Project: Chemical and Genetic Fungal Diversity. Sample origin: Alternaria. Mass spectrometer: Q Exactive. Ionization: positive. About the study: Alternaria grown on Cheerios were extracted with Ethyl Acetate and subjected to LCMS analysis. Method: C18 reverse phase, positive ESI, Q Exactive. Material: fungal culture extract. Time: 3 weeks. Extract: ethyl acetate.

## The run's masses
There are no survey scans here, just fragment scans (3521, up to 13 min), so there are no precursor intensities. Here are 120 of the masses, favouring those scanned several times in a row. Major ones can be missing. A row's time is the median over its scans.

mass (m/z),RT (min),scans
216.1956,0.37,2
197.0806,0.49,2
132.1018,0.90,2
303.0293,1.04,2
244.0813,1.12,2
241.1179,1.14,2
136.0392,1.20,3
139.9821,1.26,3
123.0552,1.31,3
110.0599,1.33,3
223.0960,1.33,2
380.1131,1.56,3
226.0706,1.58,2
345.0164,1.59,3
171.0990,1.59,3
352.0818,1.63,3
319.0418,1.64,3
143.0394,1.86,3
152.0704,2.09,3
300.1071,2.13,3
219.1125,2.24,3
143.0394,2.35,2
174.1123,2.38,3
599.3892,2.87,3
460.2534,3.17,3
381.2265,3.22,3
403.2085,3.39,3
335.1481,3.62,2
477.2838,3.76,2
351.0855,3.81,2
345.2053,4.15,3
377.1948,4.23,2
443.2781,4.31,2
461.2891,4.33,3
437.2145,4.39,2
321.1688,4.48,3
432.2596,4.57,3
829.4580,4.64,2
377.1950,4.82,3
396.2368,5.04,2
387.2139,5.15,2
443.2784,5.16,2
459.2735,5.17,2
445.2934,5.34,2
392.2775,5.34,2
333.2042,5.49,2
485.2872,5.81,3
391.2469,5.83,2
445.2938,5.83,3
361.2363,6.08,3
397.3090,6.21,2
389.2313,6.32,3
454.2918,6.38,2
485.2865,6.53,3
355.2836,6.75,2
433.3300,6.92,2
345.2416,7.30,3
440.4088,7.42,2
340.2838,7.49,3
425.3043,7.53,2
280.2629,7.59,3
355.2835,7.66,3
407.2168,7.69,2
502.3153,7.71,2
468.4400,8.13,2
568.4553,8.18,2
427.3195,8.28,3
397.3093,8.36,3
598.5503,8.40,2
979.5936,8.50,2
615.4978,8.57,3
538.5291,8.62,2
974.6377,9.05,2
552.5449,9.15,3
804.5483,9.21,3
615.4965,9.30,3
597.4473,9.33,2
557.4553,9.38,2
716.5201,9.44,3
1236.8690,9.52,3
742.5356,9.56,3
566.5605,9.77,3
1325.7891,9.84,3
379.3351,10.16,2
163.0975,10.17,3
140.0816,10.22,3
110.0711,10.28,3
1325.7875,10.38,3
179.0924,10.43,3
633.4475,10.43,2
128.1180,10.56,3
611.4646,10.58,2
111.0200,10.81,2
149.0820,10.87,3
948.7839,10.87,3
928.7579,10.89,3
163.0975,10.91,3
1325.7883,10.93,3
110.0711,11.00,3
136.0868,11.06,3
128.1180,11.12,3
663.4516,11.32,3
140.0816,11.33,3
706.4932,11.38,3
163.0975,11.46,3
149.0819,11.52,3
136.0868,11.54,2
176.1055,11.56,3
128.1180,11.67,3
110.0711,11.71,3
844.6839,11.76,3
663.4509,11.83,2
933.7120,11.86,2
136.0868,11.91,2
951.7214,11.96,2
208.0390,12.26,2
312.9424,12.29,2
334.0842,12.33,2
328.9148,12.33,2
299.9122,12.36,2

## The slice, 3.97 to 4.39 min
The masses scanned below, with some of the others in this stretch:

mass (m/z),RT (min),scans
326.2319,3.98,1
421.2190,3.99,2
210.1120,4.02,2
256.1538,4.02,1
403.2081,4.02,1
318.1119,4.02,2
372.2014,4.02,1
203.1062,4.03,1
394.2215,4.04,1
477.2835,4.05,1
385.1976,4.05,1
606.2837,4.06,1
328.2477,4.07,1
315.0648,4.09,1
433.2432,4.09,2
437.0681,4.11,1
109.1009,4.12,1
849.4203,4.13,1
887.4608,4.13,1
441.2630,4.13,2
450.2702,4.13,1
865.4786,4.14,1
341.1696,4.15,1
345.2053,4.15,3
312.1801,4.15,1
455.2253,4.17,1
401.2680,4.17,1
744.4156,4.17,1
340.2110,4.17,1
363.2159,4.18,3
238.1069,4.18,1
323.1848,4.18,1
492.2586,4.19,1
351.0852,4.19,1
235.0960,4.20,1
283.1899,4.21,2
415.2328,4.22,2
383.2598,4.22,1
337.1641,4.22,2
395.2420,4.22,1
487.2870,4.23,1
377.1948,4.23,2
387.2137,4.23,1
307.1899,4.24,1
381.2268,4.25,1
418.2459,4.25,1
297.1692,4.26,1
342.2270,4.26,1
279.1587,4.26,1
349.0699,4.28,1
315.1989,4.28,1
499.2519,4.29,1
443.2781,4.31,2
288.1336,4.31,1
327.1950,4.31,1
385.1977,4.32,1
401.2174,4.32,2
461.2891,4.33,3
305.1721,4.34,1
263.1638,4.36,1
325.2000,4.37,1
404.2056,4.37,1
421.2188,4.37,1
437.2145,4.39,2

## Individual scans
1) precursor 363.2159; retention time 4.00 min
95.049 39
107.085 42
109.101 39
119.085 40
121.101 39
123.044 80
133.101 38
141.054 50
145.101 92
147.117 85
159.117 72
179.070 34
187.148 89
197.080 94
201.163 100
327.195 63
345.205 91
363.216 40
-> Composition C21H31O5+; not identified further.
Peak formulas, by exact mass: 363.216 C21H31O5+ (precursor); 345.205 C21H29O4+ loss of H2O; 327.195 C21H27O3+ loss of 2 H2O; 201.163 C15H21+ loss of C6H10O5; 197.080 C10H13O4+ loss of C11H18O; 187.148 C14H19+ loss of C7H12O5; 179.070 C10H11O3+ loss of C11H20O2; 159.117 C12H15+; 147.117 C11H15+; 145.101 C11H13+; 141.054 C7H9O3+; 133.101 C10H13+; 123.044 C7H7O2+; 119.085 C9H11+; 109.101 C8H13+; 107.085 C8H11+; 95.049 C6H7O+

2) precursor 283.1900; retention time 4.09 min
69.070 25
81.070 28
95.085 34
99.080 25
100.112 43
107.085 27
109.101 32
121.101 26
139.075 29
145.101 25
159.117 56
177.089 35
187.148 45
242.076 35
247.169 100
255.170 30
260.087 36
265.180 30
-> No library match. Formula: undetermined. Neutral losses: H2O to 265.180, 2 H2O to 247.169. Low-mass fragments fit 109.101 C8H13+, 107.085 C8H11+, 100.112 C6H14N+, 99.080 C6H11O+, 95.085 C7H11+, 81.070 C6H9+, 69.070 C5H9+.

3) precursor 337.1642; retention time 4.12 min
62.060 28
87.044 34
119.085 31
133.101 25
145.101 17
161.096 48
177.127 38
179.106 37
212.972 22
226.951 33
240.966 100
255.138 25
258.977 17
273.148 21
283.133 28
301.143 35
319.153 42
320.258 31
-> Ion C18H25O6+, likely [M+H]+ of C18H24O6; structure open.
Peak formulas, by exact mass: 319.153 C18H23O5+ loss of H2O; 301.143 C18H21O4+ loss of 2 H2O; 283.133 C18H19O3+ loss of 3 H2O; 273.148 C17H21O3+ loss of CH2O2 + H2O; 255.138 C17H19O2+; 179.106 C11H15O2+ loss of C7H10O4; 177.127 C12H17O+ loss of C6H8O5; 161.096 C11H13O+ loss of C7H12O5; 145.101 C11H13+ loss of C7H12O6; 133.101 C10H13+; 119.085 C9H11+; 87.044 C4H7O2+

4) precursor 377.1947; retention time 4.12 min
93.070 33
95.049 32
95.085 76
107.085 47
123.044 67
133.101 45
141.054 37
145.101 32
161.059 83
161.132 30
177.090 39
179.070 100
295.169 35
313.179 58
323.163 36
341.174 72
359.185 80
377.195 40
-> Composition C21H29O6+; not identified further.
Peak formulas, by exact mass: 377.195 C21H29O6+ (precursor); 359.185 C21H27O5+ loss of H2O; 341.174 C21H25O4+ loss of 2 H2O; 323.163 C21H23O3+ loss of 3 H2O; 313.179 C20H25O3+ loss of CH2O2 + H2O; 295.169 C20H23O2+; 179.070 C10H11O3+ loss of C11H18O3; 177.090 C11H13O2+; 161.132 C12H17+; 161.059 C10H9O2+; 145.101 C11H13+; 141.054 C7H9O3+; 133.101 C10H13+; 123.044 C7H7O2+; 107.085 C8H11+; 95.085 C7H11+; 95.049 C6H7O+; 93.070 C7H9+

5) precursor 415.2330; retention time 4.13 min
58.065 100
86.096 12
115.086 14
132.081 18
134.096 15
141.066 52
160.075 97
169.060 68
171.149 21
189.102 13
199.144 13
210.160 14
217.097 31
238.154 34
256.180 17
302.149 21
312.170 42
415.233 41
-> [M+H]+ of C22H30N4O4; a weak lead is Tentoxin, CC(C)CC1NC(=O)C(C)N(C)C(=O)CNC(=O)C(=Cc2ccccc2)N(C)C1=O or something close to it. Class: Carboxylic acids and derivatives.
Peak formulas, by exact mass: 415.233 C22H31N4O4+ (precursor); 312.170 C18H22N3O2+ loss of C4H9NO2; 302.149 C16H20N3O3+ loss of C6H11NO; 256.180 C16H22N3+ loss of C6H9NO4; 238.154 C12H20N3O2+ loss of C10H11NO2; 217.097 C12H13N2O2+ loss of C10H18N2O2; 210.160 C11H20N3O+; 199.144 C10H19N2O2+; 189.102 C11H13N2O+; 171.149 C9H19N2O+; 169.060 C7H9N2O3+; 160.075 C10H10NO+; 141.066 C6H9N2O2+; 134.096 C9H12N+; 132.081 C9H10N+; 115.086 C5H11N2O+; 86.096 C5H12N+; 58.065 C3H8N+

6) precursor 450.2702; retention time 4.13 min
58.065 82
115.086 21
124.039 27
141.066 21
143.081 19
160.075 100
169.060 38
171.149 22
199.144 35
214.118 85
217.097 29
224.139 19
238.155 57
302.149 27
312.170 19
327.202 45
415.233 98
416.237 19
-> [M+NH4]+ of C22H32N4O5; a weak lead is CC(C)CC1NC(=O)C(C)N(C)C(=O)CNC(=O)C(C(O)c2ccccc2)N(C)C1=O or something close to it. Class: Carboxylic acids and derivatives.
Peak formulas, by exact mass: 415.233 C22H31N4O4+ loss of H2O + NH3; 327.202 C15H27N4O4+ loss of C7H9NO; 302.149 C16H20N3O3+ loss of C6H16N2O2; 238.155 C12H20N3O2+; 224.139 C11H18N3O2+; 217.097 C12H13N2O2+; 214.118 C9H16N3O3+; 199.144 C10H19N2O2+; 171.149 C9H19N2O+; 169.060 C7H9N2O3+; 160.075 C10H10NO+; 143.081 C6H11N2O2+; 141.066 C6H9N2O2+; 124.039 C6H6NO2+; 115.086 C5H11N2O+; 58.065 C3H8N+
Chance of each structure for C22H32N4O5 [M+NH4]+: CC(C)CC1NC(=O)C(C)N(C)C(=O)CNC(=O)C(C(O)c2ccccc2)N(C)C1=O (0.35); not listed (0.65)

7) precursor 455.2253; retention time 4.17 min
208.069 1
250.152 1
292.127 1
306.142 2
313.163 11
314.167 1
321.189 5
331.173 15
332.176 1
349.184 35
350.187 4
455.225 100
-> Elutes with scan 6, and together they fit one molecule, C22H32N4O5, as [M+NH4]+ there and [M+Na]+ here. [M+Na]+ of C22H32N4O5; a weak lead is CC(C)CC1NC(=O)C(C)N(C)C(=O)CNC(=O)C(C(O)c2ccccc2)N(C)C1=O or something close to it.
Peak formulas, by exact mass: 455.225 C22H32N4NaO5+ (precursor); 349.184 C15H26N4NaO4+ loss of C7H6O; 331.173 C15H24N4NaO3+ loss of C7H8O2; 321.189 C14H26N4NaO3+ loss of C8H6O2; 313.163 C15H22N4NaO2+ loss of C7H10O3; 306.142 C13H21N3NaO4+ loss of C9H11NO

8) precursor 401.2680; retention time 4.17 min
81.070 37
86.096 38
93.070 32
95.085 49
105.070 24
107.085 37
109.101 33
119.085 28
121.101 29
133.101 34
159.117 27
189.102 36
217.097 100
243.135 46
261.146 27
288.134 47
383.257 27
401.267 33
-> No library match. Formula: undetermined. Neutral losses: H2O to 383.257. Low-mass fragments fit 159.117 C12H15+, 133.101 C10H13+, 119.085 C9H11+, 109.101 C8H13+, 107.085 C8H11+, 105.070 C8H9+, 95.085 C7H11+, 93.070 C7H9+, 86.096 C5H12N+, 81.070 C6H9+. Possible markers: 86.096 (leucine or isoleucine immonium).

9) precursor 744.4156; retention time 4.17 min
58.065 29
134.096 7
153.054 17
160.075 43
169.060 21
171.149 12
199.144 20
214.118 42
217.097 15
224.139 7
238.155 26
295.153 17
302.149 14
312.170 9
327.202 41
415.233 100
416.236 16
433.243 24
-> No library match. Formula: undetermined. Low-mass fragments fit 171.149 C9H19N2O+, 169.060 C7H9N2O3+, 153.054 C8H9O3+, 134.096 C9H12N+, 58.065 C3H8N+.

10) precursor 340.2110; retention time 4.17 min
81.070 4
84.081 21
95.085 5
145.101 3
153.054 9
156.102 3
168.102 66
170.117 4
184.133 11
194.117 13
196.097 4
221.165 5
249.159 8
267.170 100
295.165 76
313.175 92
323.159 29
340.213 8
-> Composition C18H30NO5+; not identified further. This scan alone may not settle the call. Much of the strong signal is not assigned to this ion.

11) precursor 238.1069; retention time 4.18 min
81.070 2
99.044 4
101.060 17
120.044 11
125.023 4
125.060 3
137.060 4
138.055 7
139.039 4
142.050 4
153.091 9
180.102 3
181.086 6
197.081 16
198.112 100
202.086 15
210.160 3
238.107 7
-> Composition C12H16NO4+; not identified further. This scan alone may not settle the call.
Peak formulas, by exact mass: 238.107 C12H16NO4+ (precursor); 202.086 C12H12NO2+ loss of 2 H2O; 197.081 C10H13O4+ loss of C2H3N; 181.086 C10H13O3+ loss of C2H3NO; 153.091 C9H13O2+ loss of C3H3NO2; 138.055 C7H8NO2+ loss of C5H8O2; 137.060 C8H9O2+ loss of C4H7NO2; 120.044 C7H6NO+ loss of C5H10O3; 101.060 C5H9O2+ loss of C7H7NO2

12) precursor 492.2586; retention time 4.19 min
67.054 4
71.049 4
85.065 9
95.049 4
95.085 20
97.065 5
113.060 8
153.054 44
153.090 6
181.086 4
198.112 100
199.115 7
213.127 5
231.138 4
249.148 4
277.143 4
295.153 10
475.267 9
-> Ion formula probably C26H38NO8+.
Peak formulas, by exact mass: 295.153 C16H23O5+ loss of C10H15NO3; 213.127 C15H17O+; 198.112 C10H16NO3+; 153.090 C9H13O2+; 153.054 C8H9O3+; 113.060 C6H9O2+; 97.065 C6H9O+; 95.085 C7H11+; 85.065 C5H9O+

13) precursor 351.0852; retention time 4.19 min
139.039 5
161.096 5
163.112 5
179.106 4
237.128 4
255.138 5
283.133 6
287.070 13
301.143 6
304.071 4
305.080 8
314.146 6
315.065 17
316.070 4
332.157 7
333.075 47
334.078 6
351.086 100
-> Ion C20H15O6+, likely [M+H]+ of C20H14O6; structure open.
Peak formulas, by exact mass: 351.086 C20H15O6+ (precursor); 333.075 C20H13O5+ loss of H2O; 315.065 C20H11O4+ loss of 2 H2O; 305.080 C19H13O4+ loss of CH2O2; 287.070 C19H11O3+ loss of CH2O2 + H2O; 139.039 C7H7O3+
Chance of each structure for C20H14O6 [M+H]+: Stemphyltoxin II, O=C1CCC2(O)c3c(ccc(O)c31)-c1ccc(O)c3c1C2C1OC1C3=O (0.10); O=C1C=Cc2c3c4c(c(O)ccc4c4ccc(O)c1c24)C(O)C(O)C3O (0.09); Alteichin, O=C1CC(O)C2c3c(ccc(O)c31)-c1ccc(O)c3c1C2(O)C=CC3=O (0.04); not listed (0.77)

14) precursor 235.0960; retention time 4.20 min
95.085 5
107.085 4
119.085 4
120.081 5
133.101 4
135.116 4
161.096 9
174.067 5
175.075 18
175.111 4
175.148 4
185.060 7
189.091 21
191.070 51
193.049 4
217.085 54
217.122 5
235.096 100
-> Ion C13H15O4+, likely [M+H]+ of C13H14O4; structure open.
Peak formulas, by exact mass: 235.096 C13H15O4+ (precursor); 217.085 C13H13O3+ loss of H2O; 193.049 C10H9O4+ loss of C3H6; 191.070 C11H11O3+ loss of C2H4O; 189.091 C12H13O2+ loss of CH2O2; 185.060 C12H9O2+; 175.075 C11H11O2+ loss of C2H4O2; 161.096 C11H13O+ loss of C2H2O3; 135.116 C10H15+ loss of C3O4; 133.101 C10H13+ loss of C3H2O4; 119.085 C9H11+ loss of C4H4O4; 107.085 C8H11+ loss of C5H4O4; 95.085 C7H11+ loss of C6H4O4

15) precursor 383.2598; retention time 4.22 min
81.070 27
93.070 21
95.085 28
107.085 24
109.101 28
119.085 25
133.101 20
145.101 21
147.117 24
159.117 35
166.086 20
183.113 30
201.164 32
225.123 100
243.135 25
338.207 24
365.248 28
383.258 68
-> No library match. Formula: undetermined. Low-mass fragments fit 159.117 C12H15+, 147.117 C11H15+, 145.101 C11H13+, 133.101 C10H13+, 119.085 C9H11+, 109.101 C8H13+, 107.085 C8H11+, 95.085 C7H11+, 93.070 C7H9+, 81.070 C6H9+.

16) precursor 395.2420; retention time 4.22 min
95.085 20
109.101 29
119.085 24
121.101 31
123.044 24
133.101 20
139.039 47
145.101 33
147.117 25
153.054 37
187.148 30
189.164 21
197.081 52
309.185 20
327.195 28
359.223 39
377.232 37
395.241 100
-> Ion C22H35O6+, likely [M+H]+ of C22H34O6; structure open. Class: Prenol lipids.
Peak formulas, by exact mass: 395.241 C22H35O6+ (precursor); 377.232 C22H33O5+ loss of H2O; 327.195 C21H27O3+; 309.185 C21H25O2+; 197.081 C10H13O4+ loss of C12H22O2; 189.164 C14H21+; 187.148 C14H19+; 153.054 C8H9O3+; 147.117 C11H15+; 145.101 C11H13+; 139.039 C7H7O3+; 133.101 C10H13+; 123.044 C7H7O2+; 119.085 C9H11+; 109.101 C8H13+; 95.085 C7H11+
Chance of each structure for C22H34O6 [M+H]+: Guignardone W, COC1CC(O)C2=C(CC3C(C(C)=CCC(O)C(C)(C)O)CCC3(C)O2)C1=O (0.35); not listed (0.65)

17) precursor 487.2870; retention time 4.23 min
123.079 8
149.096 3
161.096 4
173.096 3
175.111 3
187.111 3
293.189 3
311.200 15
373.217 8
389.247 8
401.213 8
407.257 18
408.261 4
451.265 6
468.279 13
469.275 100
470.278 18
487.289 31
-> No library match. Tentative formulas, best first: C29H43O4S+, score 0.24.

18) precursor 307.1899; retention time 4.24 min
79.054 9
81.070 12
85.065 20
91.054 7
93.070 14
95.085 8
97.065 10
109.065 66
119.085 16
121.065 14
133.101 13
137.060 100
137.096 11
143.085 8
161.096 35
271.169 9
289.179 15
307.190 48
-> Composition C18H27O4+; not identified further.
Peak formulas, by exact mass: 307.190 C18H27O4+ (precursor); 289.179 C18H25O3+ loss of H2O; 271.169 C18H23O2+ loss of 2 H2O; 161.096 C11H13O+ loss of C7H14O3; 143.085 C11H11+ loss of C7H16O4; 137.096 C9H13O+ loss of C9H14O3; 137.060 C8H9O2+ loss of C10H18O2; 133.101 C10H13+ loss of C8H14O4; 121.065 C8H9O+ loss of C10H18O3; 119.085 C9H11+ loss of C9H16O4; 109.065 C7H9O+ loss of C11H18O3; 97.065 C6H9O+; 95.085 C7H11+; 93.070 C7H9+; 91.054 C7H7+; 85.065 C5H9O+; 81.070 C6H9+; 79.054 C6H7+

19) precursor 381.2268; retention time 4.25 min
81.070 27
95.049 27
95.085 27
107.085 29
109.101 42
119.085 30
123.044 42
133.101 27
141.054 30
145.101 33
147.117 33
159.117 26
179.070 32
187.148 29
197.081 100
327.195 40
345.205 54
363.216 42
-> Composition C21H33O6+; not identified further.
Peak formulas, by exact mass: 363.216 C21H31O5+ loss of H2O; 345.205 C21H29O4+ loss of 2 H2O; 327.195 C21H27O3+ loss of 3 H2O; 197.081 C10H13O4+ loss of C11H20O2; 187.148 C14H19+ loss of C7H14O6; 179.070 C10H11O3+; 159.117 C12H15+; 147.117 C11H15+; 145.101 C11H13+; 141.054 C7H9O3+; 133.101 C10H13+; 123.044 C7H7O2+; 119.085 C9H11+; 109.101 C8H13+; 107.085 C8H11+; 95.085 C7H11+; 95.049 C6H7O+; 81.070 C6H9+

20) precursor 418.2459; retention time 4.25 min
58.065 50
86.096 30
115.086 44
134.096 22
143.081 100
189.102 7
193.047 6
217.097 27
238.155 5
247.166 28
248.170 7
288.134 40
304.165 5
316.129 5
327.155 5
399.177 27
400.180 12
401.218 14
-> Ion C21H32N5O4+, likely [M+NH4]+ of C21H28N4O4; structure open.
Peak formulas, by exact mass: 401.218 C21H29N4O4+ loss of NH3; 316.129 C16H18N3O4+ loss of C5H14N2; 304.165 C16H22N3O3+ loss of C5H10N2O; 288.134 C15H18N3O3+ loss of C6H14N2O; 238.155 C12H20N3O2+ loss of C9H12N2O2; 217.097 C12H13N2O2+; 189.102 C11H13N2O+; 143.081 C6H11N2O2+; 134.096 C9H12N+; 115.086 C5H11N2O+; 86.096 C5H12N+; 58.065 C3H8N+

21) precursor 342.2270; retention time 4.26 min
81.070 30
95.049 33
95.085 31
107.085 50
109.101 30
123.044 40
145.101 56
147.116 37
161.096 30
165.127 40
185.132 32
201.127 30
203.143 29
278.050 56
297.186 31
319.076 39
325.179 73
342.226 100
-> Composition C18H32NO5+; not identified further. This scan alone may not settle the call.
Peak formulas, by exact mass: 342.226 C18H32NO5+ (precursor); 185.132 C14H17+; 165.127 C11H17O+ loss of C7H15NO4; 161.096 C11H13O+; 147.116 C11H15+ loss of C7H17NO5; 145.101 C11H13+; 123.044 C7H7O2+; 109.101 C8H13+; 107.085 C8H11+; 95.085 C7H11+; 95.049 C6H7O+; 81.070 C6H9+

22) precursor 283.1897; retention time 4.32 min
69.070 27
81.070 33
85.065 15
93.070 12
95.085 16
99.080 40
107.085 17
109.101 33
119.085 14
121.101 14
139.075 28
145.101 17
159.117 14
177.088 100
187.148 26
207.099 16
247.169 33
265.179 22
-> Ion C16H27O4+, likely [M+H]+ of C16H26O4; structure open.
Peak formulas, by exact mass: 265.179 C16H25O3+ loss of H2O; 247.169 C16H23O2+ loss of 2 H2O; 187.148 C14H19+; 145.101 C11H13+; 139.075 C8H11O2+ loss of C8H16O2; 119.085 C9H11+ loss of C7H16O4; 109.101 C8H13+ loss of C8H14O4; 107.085 C8H11+ loss of C8H16O4; 99.080 C6H11O+ loss of C10H16O3; 95.085 C7H11+ loss of C9H16O4; 93.070 C7H9+ loss of C9H18O4; 85.065 C5H9O+ loss of C11H18O3; 81.070 C6H9+; 69.070 C5H9+

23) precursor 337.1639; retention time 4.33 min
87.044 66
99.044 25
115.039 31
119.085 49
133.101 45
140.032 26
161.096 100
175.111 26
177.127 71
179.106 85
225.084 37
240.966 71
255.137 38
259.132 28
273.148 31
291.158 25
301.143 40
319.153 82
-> Composition C18H25O6+; not identified further.
Peak formulas, by exact mass: 319.153 C18H23O5+ loss of H2O; 301.143 C18H21O4+ loss of 2 H2O; 291.158 C17H23O4+ loss of CH2O2; 273.148 C17H21O3+ loss of CH2O2 + H2O; 259.132 C16H19O3+ loss of C2H6O3; 255.137 C17H19O2+; 179.106 C11H15O2+ loss of C7H10O4; 177.127 C12H17O+ loss of C6H8O5; 175.111 C12H15O+ loss of C6H10O5; 161.096 C11H13O+ loss of C7H12O5; 133.101 C10H13+; 119.085 C9H11+; 115.039 C5H7O3+; 99.044 C5H7O2+; 87.044 C4H7O2+

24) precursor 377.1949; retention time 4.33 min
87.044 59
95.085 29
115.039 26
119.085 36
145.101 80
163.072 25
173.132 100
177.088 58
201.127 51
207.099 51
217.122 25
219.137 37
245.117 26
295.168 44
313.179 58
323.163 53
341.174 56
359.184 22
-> Composition C21H29O6+; not identified further.
Peak formulas, by exact mass: 359.184 C21H27O5+ loss of H2O; 341.174 C21H25O4+ loss of 2 H2O; 323.163 C21H23O3+ loss of 3 H2O; 313.179 C20H25O3+ loss of CH2O2 + H2O; 295.168 C20H23O2+; 245.117 C15H17O3+ loss of C6H12O3; 219.137 C14H19O2+ loss of C7H10O4; 217.122 C14H17O2+ loss of C7H12O4; 201.127 C14H17O+ loss of C7H12O5; 173.132 C13H17+; 145.101 C11H13+; 119.085 C9H11+; 115.039 C5H7O3+; 95.085 C7H11+; 87.044 C4H7O2+

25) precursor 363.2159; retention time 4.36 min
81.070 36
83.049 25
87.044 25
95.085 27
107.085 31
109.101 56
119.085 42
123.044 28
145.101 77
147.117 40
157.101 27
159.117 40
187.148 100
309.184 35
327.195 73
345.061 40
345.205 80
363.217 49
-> Composition C21H31O5+; not identified further.
Peak formulas, by exact mass: 363.217 C21H31O5+ (precursor); 345.205 C21H29O4+ loss of H2O; 327.195 C21H27O3+ loss of 2 H2O; 309.184 C21H25O2+ loss of 3 H2O; 187.148 C14H19+ loss of C7H12O5; 159.117 C12H15+; 157.101 C12H13+; 147.117 C11H15+; 145.101 C11H13+; 123.044 C7H7O2+; 119.085 C9H11+; 109.101 C8H13+; 107.085 C8H11+; 95.085 C7H11+; 87.044 C4H7O2+; 83.049 C5H7O+; 81.070 C6H9+

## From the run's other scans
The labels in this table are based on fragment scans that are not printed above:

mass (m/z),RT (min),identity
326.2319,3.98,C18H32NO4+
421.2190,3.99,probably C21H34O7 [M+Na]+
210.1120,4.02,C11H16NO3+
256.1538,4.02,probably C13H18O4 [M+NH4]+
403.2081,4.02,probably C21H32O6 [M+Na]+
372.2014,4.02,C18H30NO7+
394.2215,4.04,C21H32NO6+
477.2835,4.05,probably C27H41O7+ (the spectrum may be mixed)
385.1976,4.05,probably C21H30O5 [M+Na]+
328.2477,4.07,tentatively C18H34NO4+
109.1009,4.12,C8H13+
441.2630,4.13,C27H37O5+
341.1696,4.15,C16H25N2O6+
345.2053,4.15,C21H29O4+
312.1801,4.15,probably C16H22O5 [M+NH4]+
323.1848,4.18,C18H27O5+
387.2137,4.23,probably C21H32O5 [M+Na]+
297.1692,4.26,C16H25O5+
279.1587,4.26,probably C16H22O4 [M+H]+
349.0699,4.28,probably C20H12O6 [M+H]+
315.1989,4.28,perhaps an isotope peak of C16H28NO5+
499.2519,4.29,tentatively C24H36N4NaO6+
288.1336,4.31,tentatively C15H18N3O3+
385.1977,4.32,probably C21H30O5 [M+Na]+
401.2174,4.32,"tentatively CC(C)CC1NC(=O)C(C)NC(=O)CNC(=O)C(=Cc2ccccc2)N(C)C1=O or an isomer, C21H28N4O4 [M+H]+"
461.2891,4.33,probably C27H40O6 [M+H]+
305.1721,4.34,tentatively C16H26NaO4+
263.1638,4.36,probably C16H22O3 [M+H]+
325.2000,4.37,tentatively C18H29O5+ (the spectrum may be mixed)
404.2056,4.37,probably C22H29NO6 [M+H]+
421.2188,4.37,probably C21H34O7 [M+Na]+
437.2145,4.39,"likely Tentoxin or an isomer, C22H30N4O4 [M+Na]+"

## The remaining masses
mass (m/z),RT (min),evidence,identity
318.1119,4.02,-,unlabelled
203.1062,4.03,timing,probably [M+H-2H2O]+ of the molecule that gives 256.1538 (C13H18O4)
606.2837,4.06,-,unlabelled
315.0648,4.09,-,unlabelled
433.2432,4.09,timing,probably [M+H]+ of the molecule that gives 450.2702 (C22H32N4O5)
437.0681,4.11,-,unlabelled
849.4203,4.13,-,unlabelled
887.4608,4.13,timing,probably [2M+Na]+ of the molecule that gives 450.2702 (C22H32N4O5)
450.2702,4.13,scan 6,"tentatively CC(C)CC1NC(=O)C(C)N(C)C(=O)CNC(=O)C(C(O)c2ccccc2)N(C)C1=O or an isomer, C22H32N4O5 [M+NH4]+"
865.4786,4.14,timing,probably [2M+H]+ of the molecule that gives 450.2702 (C22H32N4O5)
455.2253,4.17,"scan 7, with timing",probably [M+Na]+ of the molecule that gives 450.2702 (C22H32N4O5)
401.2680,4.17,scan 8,unlabelled
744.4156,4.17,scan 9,unlabelled
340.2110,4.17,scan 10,probably C18H30NO5+ (the spectrum may be mixed)
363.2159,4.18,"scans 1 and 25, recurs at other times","C21H31O5+ (perhaps background, or a peak's tail)"
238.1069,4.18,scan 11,probably C12H16NO4+
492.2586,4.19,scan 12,tentatively C26H38NO8+
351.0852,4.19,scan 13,probably C20H14O6 [M+H]+
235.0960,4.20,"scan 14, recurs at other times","probably C13H14O4 [M+H]+ (perhaps background, or a peak's tail)"
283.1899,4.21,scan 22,probably C16H26O4 [M+H]+
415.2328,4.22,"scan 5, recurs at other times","tentatively Tentoxin or an isomer, C22H30N4O4 [M+H]+ (perhaps background, or a peak's tail)"
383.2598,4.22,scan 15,unlabelled
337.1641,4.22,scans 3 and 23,probably C18H24O6 [M+H]+
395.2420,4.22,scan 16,probably C22H34O6 [M+H]+
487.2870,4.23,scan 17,unlabelled
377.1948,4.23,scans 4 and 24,C21H29O6+
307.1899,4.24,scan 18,C18H27O4+
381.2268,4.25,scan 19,C21H33O6+
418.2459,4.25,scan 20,probably C21H28N4O4 [M+NH4]+
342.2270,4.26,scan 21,probably C18H32NO5+
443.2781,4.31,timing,probably [M+H-H2O]+ of the molecule that gives 461.2891 (C27H40O6)
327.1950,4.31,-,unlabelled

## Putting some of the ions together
- At 4.02 min, 2 masses probably come from one molecule, C13H18O4: 256.1538 [M+NH4]+ and 203.1062 [M+H-2H2O]+.
- At 4.13 min, 5 masses probably come from one molecule, tentatively CC(C)CC1NC(=O)C(C)N(C)C(=O)CNC(=O)C(C(O)c2ccccc2)N(C)C1=O or an isomer (C22H32N4O5): 450.2702 [M+NH4]+, 433.2432 [M+H]+, 455.2253 [M+Na]+, 865.4786 [2M+H]+ and 887.4608 [2M+Na]+.
- At 4.33 min, 2 masses probably come from one molecule, C27H40O6: 461.2891 [M+H]+ and 443.2781 [M+H-H2O]+.